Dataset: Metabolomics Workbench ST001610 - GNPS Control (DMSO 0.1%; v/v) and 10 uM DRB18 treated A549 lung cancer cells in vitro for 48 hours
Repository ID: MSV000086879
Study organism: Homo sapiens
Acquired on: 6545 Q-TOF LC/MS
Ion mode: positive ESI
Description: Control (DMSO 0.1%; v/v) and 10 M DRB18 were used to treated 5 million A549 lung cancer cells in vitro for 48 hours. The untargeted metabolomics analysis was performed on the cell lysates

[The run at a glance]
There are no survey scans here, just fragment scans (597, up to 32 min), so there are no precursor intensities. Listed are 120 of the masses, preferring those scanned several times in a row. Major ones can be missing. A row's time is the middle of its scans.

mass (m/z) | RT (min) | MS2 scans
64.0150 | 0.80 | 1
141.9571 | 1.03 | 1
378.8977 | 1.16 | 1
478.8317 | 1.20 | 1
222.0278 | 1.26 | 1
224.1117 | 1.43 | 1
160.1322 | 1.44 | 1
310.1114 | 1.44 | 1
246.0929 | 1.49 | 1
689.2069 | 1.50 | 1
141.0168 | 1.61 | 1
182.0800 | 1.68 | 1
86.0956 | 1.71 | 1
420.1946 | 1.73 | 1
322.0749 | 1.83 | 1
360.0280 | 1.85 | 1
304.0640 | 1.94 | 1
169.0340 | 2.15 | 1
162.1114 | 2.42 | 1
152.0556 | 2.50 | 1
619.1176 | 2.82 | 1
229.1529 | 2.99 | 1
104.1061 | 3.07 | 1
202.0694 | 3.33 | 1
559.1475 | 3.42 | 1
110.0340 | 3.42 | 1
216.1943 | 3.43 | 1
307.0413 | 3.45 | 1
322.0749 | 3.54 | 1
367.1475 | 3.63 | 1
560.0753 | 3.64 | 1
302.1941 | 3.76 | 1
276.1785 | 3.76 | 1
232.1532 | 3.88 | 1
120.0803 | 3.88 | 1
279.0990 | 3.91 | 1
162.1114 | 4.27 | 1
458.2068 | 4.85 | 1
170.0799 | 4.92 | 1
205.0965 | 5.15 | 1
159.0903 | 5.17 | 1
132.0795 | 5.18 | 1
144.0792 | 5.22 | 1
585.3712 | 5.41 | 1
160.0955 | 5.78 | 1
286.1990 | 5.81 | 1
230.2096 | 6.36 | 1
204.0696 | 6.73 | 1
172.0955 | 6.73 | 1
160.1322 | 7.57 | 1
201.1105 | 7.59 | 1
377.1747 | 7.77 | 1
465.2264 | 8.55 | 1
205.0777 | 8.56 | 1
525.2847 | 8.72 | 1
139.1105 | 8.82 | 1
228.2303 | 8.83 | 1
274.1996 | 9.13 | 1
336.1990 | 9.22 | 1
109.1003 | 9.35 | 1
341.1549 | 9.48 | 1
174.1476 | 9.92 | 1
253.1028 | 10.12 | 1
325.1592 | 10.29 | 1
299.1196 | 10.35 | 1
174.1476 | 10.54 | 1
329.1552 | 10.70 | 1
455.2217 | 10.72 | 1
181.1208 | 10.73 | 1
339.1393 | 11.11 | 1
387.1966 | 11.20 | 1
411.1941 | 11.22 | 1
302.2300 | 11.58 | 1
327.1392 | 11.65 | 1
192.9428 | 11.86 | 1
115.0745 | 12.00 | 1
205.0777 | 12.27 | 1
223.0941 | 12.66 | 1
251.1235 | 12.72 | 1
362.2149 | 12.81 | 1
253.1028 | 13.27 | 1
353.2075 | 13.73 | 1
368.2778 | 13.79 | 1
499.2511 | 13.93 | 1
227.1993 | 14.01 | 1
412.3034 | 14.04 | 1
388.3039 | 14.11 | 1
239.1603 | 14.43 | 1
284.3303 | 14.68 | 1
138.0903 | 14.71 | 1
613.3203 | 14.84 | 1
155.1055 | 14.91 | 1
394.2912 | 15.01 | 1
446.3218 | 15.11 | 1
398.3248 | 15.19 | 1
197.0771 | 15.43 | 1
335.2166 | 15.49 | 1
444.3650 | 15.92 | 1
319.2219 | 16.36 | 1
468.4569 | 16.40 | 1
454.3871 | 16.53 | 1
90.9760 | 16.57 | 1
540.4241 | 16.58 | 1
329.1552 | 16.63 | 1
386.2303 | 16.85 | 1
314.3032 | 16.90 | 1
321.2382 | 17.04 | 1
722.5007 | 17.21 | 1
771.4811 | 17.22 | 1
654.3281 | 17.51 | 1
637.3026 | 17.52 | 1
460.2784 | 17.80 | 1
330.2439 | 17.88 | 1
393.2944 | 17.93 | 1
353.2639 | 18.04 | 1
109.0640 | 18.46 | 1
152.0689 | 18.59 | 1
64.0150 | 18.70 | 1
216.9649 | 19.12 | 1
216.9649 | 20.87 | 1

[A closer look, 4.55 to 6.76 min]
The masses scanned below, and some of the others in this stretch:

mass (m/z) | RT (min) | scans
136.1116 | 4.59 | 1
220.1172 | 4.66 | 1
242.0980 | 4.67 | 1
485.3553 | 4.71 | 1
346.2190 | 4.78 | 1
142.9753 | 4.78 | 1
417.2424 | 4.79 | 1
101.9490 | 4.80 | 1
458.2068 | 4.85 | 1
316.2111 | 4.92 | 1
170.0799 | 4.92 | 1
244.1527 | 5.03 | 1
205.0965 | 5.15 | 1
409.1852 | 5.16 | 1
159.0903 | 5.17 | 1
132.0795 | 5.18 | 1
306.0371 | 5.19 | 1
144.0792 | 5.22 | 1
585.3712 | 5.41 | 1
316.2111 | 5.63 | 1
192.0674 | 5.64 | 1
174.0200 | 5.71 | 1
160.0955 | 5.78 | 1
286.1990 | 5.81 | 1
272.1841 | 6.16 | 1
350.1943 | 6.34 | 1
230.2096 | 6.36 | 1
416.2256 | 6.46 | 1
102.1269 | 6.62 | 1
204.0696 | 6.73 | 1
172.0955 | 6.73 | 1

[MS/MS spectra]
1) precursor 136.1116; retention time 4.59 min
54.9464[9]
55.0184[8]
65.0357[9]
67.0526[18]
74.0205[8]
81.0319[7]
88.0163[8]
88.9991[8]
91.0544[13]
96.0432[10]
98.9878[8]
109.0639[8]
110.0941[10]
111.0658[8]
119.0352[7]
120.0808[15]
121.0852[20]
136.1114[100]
Tentative composition C9H14N+.

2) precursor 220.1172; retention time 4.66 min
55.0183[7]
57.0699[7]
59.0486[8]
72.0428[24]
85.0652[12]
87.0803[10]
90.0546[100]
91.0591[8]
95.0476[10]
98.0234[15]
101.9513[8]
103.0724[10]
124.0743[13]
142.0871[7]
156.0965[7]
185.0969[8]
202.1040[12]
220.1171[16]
[M+H]+ of pantothenic acid (C9H17NO5); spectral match. CC(C)(CO)C(O)C(=O)NCCC(=O)O.
Peak formulas, by exact mass: 55.0183 C3H3O+; 57.0699 C4H9+; 59.0486 C3H7O+; 85.0652 C5H9O+; 87.0803 C5H11O+; 90.0546 C3H8NO2+; 98.0234 C4H4NO2+; 124.0743 C7H10NO+; 220.1171 precursor

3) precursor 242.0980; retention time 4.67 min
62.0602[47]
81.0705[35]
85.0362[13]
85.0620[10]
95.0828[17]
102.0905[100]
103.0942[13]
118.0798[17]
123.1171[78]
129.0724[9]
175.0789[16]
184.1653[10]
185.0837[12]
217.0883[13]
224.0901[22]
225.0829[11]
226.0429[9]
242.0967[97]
Comes out with scan 2, and the two masses fit one molecule, C9H17NO5, as [M+H]+ there and [M+Na]+ here. From this scan alone: Fragments with one fitting formula: 123.1171 C9H15+, 81.0705 C6H9+. Tentative formulas, best first: C9H17NNaO5+ 0.15. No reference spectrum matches.

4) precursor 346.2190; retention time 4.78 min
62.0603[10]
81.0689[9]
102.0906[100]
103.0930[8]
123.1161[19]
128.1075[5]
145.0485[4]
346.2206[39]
Ion C17H32NO6+, likely [M+H]+ of C17H31NO6; structure open.
Peak formulas, by exact mass: 62.0603 C2H8NO+; 81.0689 C6H9+; 102.0906 C5H12NO+; 123.1161 C9H15+; 128.1075 C7H14NO+; 346.2206 precursor
Ranked candidates for C17H31NO6 [M+H]+: CC1(C)CC(OC(=O)CCC(=O)OCCO)CC(C)(C)N1CCO (in silico), p=16%; CC1(C)CC(OCCOC(=O)CCC(=O)O)CC(C)(C)N1CCO (in silico), p=5%; other, p=79%

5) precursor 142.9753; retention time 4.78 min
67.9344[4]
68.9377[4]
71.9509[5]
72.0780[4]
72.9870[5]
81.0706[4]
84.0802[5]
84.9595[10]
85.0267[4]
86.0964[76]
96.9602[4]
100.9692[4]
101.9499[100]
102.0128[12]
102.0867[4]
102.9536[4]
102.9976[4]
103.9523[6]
Likely inorganic or metal-containing ion. This scan alone may not settle the call.

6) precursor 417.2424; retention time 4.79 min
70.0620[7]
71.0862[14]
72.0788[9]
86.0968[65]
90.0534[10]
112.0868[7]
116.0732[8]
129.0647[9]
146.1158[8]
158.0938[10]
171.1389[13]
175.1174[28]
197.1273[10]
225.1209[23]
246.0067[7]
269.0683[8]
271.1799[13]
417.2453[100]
Fragments with one fitting formula: 86.0968 C5H12N+, 71.0862 C5H11+. Formula: undetermined. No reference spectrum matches.

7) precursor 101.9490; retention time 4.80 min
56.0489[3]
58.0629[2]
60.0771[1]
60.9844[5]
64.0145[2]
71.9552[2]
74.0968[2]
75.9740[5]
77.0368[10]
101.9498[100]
Formula: undetermined. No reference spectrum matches.

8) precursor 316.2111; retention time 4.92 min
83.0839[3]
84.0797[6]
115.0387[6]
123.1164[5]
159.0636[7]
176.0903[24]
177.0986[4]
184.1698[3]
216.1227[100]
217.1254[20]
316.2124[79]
[M+H]+ of C16H29NO5; best candidate, uncertain: COC(=O)CCC(=O)OCCN1C(C)(C)CC(O)CC1(C)C.
Peak formulas, by exact mass: 84.0797 C5H10N+; 115.0387 C5H7O3+; 123.1164 C9H15+; 159.0636 C7H11O4+; 176.0903 C7H14NO4+; 216.1227 C10H18NO4+; 316.2124 precursor
Ranked candidates for C16H29NO5 [M+H]+: COC(=O)CCC(=O)OCCN1C(C)(C)CC(O)CC1(C)C, p=64%; C=C(CC(=O)OC)OOCCN1C(C)(C)CC(O)CC1(C)C, p=6%; COC(=O)CCC(=O)OCCN1C(C)(C)CCC(O)C1(C)C, p=3%; other, p=27%

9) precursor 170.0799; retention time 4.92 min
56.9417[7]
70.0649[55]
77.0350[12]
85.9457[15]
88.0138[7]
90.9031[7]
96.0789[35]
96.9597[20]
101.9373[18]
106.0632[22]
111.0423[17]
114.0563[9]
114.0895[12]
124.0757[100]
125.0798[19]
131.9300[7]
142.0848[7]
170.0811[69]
Ion C8H12NO3+, likely [M+H]+ of C8H11NO3; structure open.
Peak formulas, by exact mass: 70.0649 C4H8N+; 124.0757 C7H10NO+ (loss of CH2O2); 142.0848 C7H12NO2+ (loss of CO); 170.0811 precursor

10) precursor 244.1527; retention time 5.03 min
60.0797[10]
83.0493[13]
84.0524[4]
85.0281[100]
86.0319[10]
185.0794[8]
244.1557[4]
Composition C12H22NO4+; not identified further.
Peak formulas, by exact mass: 60.0797 C3H10N+; 83.0493 C5H7O+; 85.0281 C4H5O2+; 185.0794 C9H13O4+ (loss of C3H9N); 244.1557 precursor

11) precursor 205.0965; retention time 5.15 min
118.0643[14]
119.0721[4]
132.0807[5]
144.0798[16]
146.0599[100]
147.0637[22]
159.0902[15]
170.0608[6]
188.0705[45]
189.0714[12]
Level 2: Tryptophan | C11H12N2O2 | [M+H]+ | NC(Cc1c[nH]c2ccccc12)C(=O)O.
Peak formulas, by exact mass: 118.0643 C8H8N+ (piece *c1c[nH]c2ccccc12); 132.0807 C9H10N+ (piece *Cc1c[nH]c2ccccc12); 144.0798 C10H10N+ (loss of CH3NO2); 146.0599 C9H8NO+ (loss of C2H5NO); 159.0902 C10H11N2+ tryptophan immonium; 188.0705 C11H10NO2+ (loss of NH3)

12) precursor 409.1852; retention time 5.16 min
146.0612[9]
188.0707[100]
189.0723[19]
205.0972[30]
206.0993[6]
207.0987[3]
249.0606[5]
Appears at about the same time as scan 11, and together they fit one molecule, C11H12N2O2, as [M+H]+ there and [2M+H]+ here. The ion is then C22H25N4O4+.
Peak formulas, by exact mass: 188.0707 C11H10NO2+; 205.0972 C11H13N2O2+; 249.0606 C10H9N4O4+

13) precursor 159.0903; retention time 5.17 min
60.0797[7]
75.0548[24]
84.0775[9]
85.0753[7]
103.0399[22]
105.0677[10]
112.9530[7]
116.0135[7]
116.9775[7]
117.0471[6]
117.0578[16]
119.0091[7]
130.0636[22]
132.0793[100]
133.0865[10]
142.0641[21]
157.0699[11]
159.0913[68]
Ion C10H11N2+, likely [M+H]+ of C10H10N2; structure open.
Peak formulas, by exact mass: 117.0578 C8H7N+•; 130.0636 C9H8N+ (loss of CH3N); 132.0793 C9H10N+ (loss of HCN); 142.0641 C10H8N+ (loss of NH3); 159.0913 precursor

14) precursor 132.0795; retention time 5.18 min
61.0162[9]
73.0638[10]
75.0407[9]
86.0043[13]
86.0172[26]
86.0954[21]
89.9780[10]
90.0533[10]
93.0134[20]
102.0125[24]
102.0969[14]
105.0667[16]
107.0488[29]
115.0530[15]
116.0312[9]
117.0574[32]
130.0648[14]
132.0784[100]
Mass differences fit NH3 to 115.0530. Fragments with one fitting formula: 130.0648 C9H8N+. Formula: undetermined. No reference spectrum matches.

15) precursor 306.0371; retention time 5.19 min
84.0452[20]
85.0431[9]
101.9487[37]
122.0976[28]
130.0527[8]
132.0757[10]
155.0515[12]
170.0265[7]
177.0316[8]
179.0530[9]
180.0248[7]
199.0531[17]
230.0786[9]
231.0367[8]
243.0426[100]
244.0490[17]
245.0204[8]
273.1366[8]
Fragments with one fitting formula: 84.0452 C4H6NO+. Formula: undetermined. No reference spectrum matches.

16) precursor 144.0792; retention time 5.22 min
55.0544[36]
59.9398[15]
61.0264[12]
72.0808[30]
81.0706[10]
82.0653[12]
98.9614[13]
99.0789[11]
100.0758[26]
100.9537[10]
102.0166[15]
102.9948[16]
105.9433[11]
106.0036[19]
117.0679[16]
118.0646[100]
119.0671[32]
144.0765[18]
Mass differences fit HCN to 117.0679. Fragments with one fitting formula: 118.0646 C8H8N+, 82.0653 C5H8N+, 81.0706 C6H9+, 55.0544 C4H7+. Formula: undetermined. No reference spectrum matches.

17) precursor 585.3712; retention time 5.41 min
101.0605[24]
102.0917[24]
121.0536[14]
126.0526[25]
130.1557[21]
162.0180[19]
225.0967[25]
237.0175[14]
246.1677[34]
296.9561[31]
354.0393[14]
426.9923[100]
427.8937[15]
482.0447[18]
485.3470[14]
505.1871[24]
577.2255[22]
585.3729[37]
Fragments with one fitting formula: 102.0917 C5H12NO+, 101.0605 C5H9O2+. Formula: undetermined. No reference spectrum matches.

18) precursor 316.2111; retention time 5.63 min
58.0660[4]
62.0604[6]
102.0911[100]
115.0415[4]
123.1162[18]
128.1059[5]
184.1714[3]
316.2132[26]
Ion C16H30NO5+, likely [M+H]+ of C16H29NO5; structure open.
Peak formulas, by exact mass: 62.0604 C2H8NO+; 102.0911 C5H12NO+; 123.1162 C9H15+; 128.1059 C7H14NO+; 316.2132 precursor
Ranked candidates for C16H29NO5 [M+H]+: COC(=O)CCC(=O)OCCN1C(C)(C)CC(O)CC1(C)C, p=11%; CC1(C)CC(OC(=O)CCCC(=O)O)CC(C)(C)N1CCO (in silico), p=3%; COC(=O)CCC(=O)OC1CC(C)(C)N(CCO)C(C)(C)C1 (in silico), p=3%; other, p=83%

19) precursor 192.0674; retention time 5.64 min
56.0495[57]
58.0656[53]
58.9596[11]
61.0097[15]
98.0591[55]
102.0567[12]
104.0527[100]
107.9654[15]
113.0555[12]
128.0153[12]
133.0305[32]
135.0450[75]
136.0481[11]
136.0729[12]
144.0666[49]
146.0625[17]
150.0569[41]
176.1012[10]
[M+H]+ of C7H13NO3S; best candidate, uncertain: N-acetyl-dl-methionine, CSCCC(NC(C)=O)C(=O)O.
Peak formulas, by exact mass: 56.0495 C3H6N+; 58.0656 C3H8N+; 61.0097 C2H5S+; 98.0591 C5H8NO+ (loss of C2H6O2S); 104.0527 C4H10NS+ (loss of C3H4O3); 128.0153 C5H6NOS+; 133.0305 C5H9O2S+ (loss of C2H5NO); 146.0625 C6H12NOS+ (loss of CH2O2); 150.0569 C5H12NO2S+ (loss of C2H2O)
Ranked candidates for C7H13NO3S [M+H]+: N-acetyl-dl-methionine, CSCCC(NC(C)=O)C(=O)O, p=58%; other, p=42%

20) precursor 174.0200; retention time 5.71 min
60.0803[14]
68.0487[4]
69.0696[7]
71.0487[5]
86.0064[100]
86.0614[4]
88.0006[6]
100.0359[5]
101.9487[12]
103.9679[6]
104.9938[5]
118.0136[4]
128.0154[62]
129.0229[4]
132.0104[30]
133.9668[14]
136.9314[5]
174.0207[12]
Tentative composition C6H8NO3S+. The call may need more than this one scan.
Peak formulas, by exact mass: 68.0487 C4H6N+; 71.0487 C4H7O+; 86.0064 C3H4NS+ (loss of C3H4O3); 128.0154 C5H6NOS+ (loss of CH2O2); 132.0104 C4H6NO2S+ (loss of C2H2O); 174.0207 precursor
Ranked candidates for C6H7NO3S [M+H]+: CC(=O)C1=NC(C(=O)O)CS1 (in silico), p=10%; 7-oxo-4-thia-1-azabicyclo[3.2.0]heptane-2-carboxylic acid, O=C(O)C1CSC2CC(=O)N21, p=7%; 7-oxo-4-thia-1-azabicyclo[3.2.0]heptane-3-carboxylic acid, O=C(O)C1CN2C(=O)CC2S1, p=3%; other, p=80%

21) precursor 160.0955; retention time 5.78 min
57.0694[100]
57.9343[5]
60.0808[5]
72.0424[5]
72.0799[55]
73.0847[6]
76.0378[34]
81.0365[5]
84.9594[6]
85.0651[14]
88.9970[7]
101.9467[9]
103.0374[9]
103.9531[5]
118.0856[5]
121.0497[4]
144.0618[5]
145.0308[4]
Ion C7H14NO3+, likely [M+H]+ of C7H13NO3; structure open.
Peak formulas, by exact mass: 57.0694 C4H9+; 60.0808 C3H10N+; 72.0799 C4H10N+ (loss of C3H4O3); 85.0651 C5H9O+ (loss of C2H5NO2); 118.0856 C5H12NO2+ (loss of C2H2O)
Ranked candidates for C7H13NO3 [M+H]+: 2-methylbutyrylglycine, CCC(C)C(=O)NCC(=O)O, p=26%; Isovalerylglycine, CC(C)CC(=O)NCC(=O)O, p=5%; Gly-C5:0, CCCCC(=O)NCC(=O)O, p=4%; other, p=65%

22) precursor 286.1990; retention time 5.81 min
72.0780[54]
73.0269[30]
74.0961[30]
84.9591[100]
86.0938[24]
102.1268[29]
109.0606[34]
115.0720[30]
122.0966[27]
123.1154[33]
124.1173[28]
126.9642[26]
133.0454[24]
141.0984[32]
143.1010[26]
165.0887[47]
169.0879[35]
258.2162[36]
Fragments with one fitting formula: 102.1268 C6H16N+, 74.0961 C4H12N+. Formula: undetermined. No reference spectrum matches.

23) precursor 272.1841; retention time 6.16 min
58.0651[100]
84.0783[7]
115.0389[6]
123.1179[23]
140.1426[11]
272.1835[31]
Tentative composition C14H26NO4+. The call may need more than this one scan.
Peak formulas, by exact mass: 115.0389 C5H7O3+; 272.1835 precursor

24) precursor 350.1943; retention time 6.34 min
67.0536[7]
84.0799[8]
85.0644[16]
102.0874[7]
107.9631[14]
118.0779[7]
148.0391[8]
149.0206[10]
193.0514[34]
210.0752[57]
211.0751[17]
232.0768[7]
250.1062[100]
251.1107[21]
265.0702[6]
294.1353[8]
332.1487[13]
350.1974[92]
Fragments with one fitting formula: 84.0799 C5H10N+, 67.0536 C5H7+. Tentative formulas, best first: C19H28NO5+ 0.38. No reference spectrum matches.

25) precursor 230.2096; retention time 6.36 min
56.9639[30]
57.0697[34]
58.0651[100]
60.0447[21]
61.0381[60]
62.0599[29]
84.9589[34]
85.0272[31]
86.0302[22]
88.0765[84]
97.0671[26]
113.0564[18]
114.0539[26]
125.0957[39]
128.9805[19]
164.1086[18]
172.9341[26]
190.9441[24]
Ion C13H28NO2+, likely [M+H]+ of C13H27NO2; structure open. Much of the strong signal is not assigned to this ion.

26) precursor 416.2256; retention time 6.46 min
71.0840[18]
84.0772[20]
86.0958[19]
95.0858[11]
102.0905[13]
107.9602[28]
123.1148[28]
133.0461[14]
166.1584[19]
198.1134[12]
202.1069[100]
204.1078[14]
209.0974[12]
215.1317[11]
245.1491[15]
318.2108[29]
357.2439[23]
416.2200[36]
Fragments with one fitting formula: 166.1584 C11H20N+, 95.0858 C7H11+, 86.0958 C5H12N+. Formula: undetermined. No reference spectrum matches.

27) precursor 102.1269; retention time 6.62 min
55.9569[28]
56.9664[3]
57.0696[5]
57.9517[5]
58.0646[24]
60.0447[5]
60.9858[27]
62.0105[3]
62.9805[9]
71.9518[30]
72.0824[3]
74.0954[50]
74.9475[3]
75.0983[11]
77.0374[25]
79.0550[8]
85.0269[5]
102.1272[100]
Ion C6H16N+, likely [M+H]+ of C6H15N; structure open.

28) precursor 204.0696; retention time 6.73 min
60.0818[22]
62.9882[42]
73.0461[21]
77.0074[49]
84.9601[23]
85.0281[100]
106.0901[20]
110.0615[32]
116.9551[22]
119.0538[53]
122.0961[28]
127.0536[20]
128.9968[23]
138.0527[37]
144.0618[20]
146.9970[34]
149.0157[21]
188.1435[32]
Fragments with one fitting formula: 127.0536 C10H7+, 122.0961 C8H12N+, 85.0281 C4H5O2+. Formula: undetermined. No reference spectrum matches.

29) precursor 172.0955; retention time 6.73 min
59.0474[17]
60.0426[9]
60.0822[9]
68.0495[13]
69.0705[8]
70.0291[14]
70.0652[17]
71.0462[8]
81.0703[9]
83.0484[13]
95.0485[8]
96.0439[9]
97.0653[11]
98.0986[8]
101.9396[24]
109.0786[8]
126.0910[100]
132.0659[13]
Ion C8H14NO3+, likely [M+H]+ of C8H13NO3; structure open.
Peak formulas, by exact mass: 68.0495 C4H6N+; 69.0705 C5H9+; 70.0291 C3H4NO+; 70.0652 C4H8N+; 81.0703 C6H9+ (loss of C2H5NO3); 83.0484 C5H7O+ (loss of C3H7NO2); 95.0485 C6H7O+ (loss of C2H7NO2); 96.0439 C5H6NO+ (loss of C3H8O2); 97.0653 C6H9O+ (loss of C2H5NO2); 126.0910 C7H12NO+ (loss of CH2O2); 132.0659 C5H10NO3+ (loss of C3H4)

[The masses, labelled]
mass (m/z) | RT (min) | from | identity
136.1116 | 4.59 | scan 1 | tentatively C9H14N+
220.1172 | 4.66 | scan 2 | putatively pantothenic acid, C9H17NO5 [M+H]+
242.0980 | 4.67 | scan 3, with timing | probably [M+Na]+ of the molecule that gives 220.1172 (putatively pantothenic acid)
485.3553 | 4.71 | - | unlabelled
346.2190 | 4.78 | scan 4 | probably C17H31NO6 [M+H]+
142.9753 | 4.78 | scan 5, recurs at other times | probably an inorganic or metal-containing ion (perhaps background, or a peak's tail)
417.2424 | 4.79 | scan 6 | unlabelled
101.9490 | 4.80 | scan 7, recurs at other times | unlabelled (perhaps background, or a peak's tail)
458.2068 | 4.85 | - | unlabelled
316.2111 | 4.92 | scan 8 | tentatively COC(=O)CCC(=O)OCCN1C(C)(C)CC(O)CC1(C)C, C16H29NO5 [M+H]+, usually a lab contaminant
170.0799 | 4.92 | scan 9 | probably C8H11NO3 [M+H]+
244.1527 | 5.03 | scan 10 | C12H22NO4+
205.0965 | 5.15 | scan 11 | putatively Tryptophan, C11H12N2O2 [M+H]+
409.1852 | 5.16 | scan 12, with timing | probably [2M+H]+ of the molecule that gives 205.0965 (putatively Tryptophan)
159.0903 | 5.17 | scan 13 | probably C10H10N2 [M+H]+
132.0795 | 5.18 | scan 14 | unlabelled
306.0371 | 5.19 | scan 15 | unlabelled
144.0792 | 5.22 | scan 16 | unlabelled
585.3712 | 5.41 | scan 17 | unlabelled
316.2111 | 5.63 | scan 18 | probably C16H29NO5 [M+H]+
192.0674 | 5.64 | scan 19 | tentatively N-acetyl-dl-methionine, C7H13NO3S [M+H]+
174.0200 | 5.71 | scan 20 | tentatively C6H8NO3S+
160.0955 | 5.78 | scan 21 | probably C7H13NO3 [M+H]+
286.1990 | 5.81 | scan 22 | unlabelled
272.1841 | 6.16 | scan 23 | tentatively C14H26NO4+
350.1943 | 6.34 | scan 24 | unlabelled
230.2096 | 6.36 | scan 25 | probably C13H27NO2 [M+H]+ (the spectrum may be mixed)
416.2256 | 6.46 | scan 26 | unlabelled
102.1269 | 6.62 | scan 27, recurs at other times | probably C6H15N [M+H]+ (perhaps background, or a peak's tail)
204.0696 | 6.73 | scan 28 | unlabelled
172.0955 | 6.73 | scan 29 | probably C8H13NO3 [M+H]+

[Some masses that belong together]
- At 4.66 min, 2 masses probably come from one molecule, putatively pantothenic acid (C9H17NO5): 220.1172 [M+H]+ and 242.0980 [M+Na]+.
- At 5.15 min, 2 masses probably come from one molecule, putatively Tryptophan (C11H12N2O2): 205.0965 [M+H]+ and 409.1852 [2M+H]+.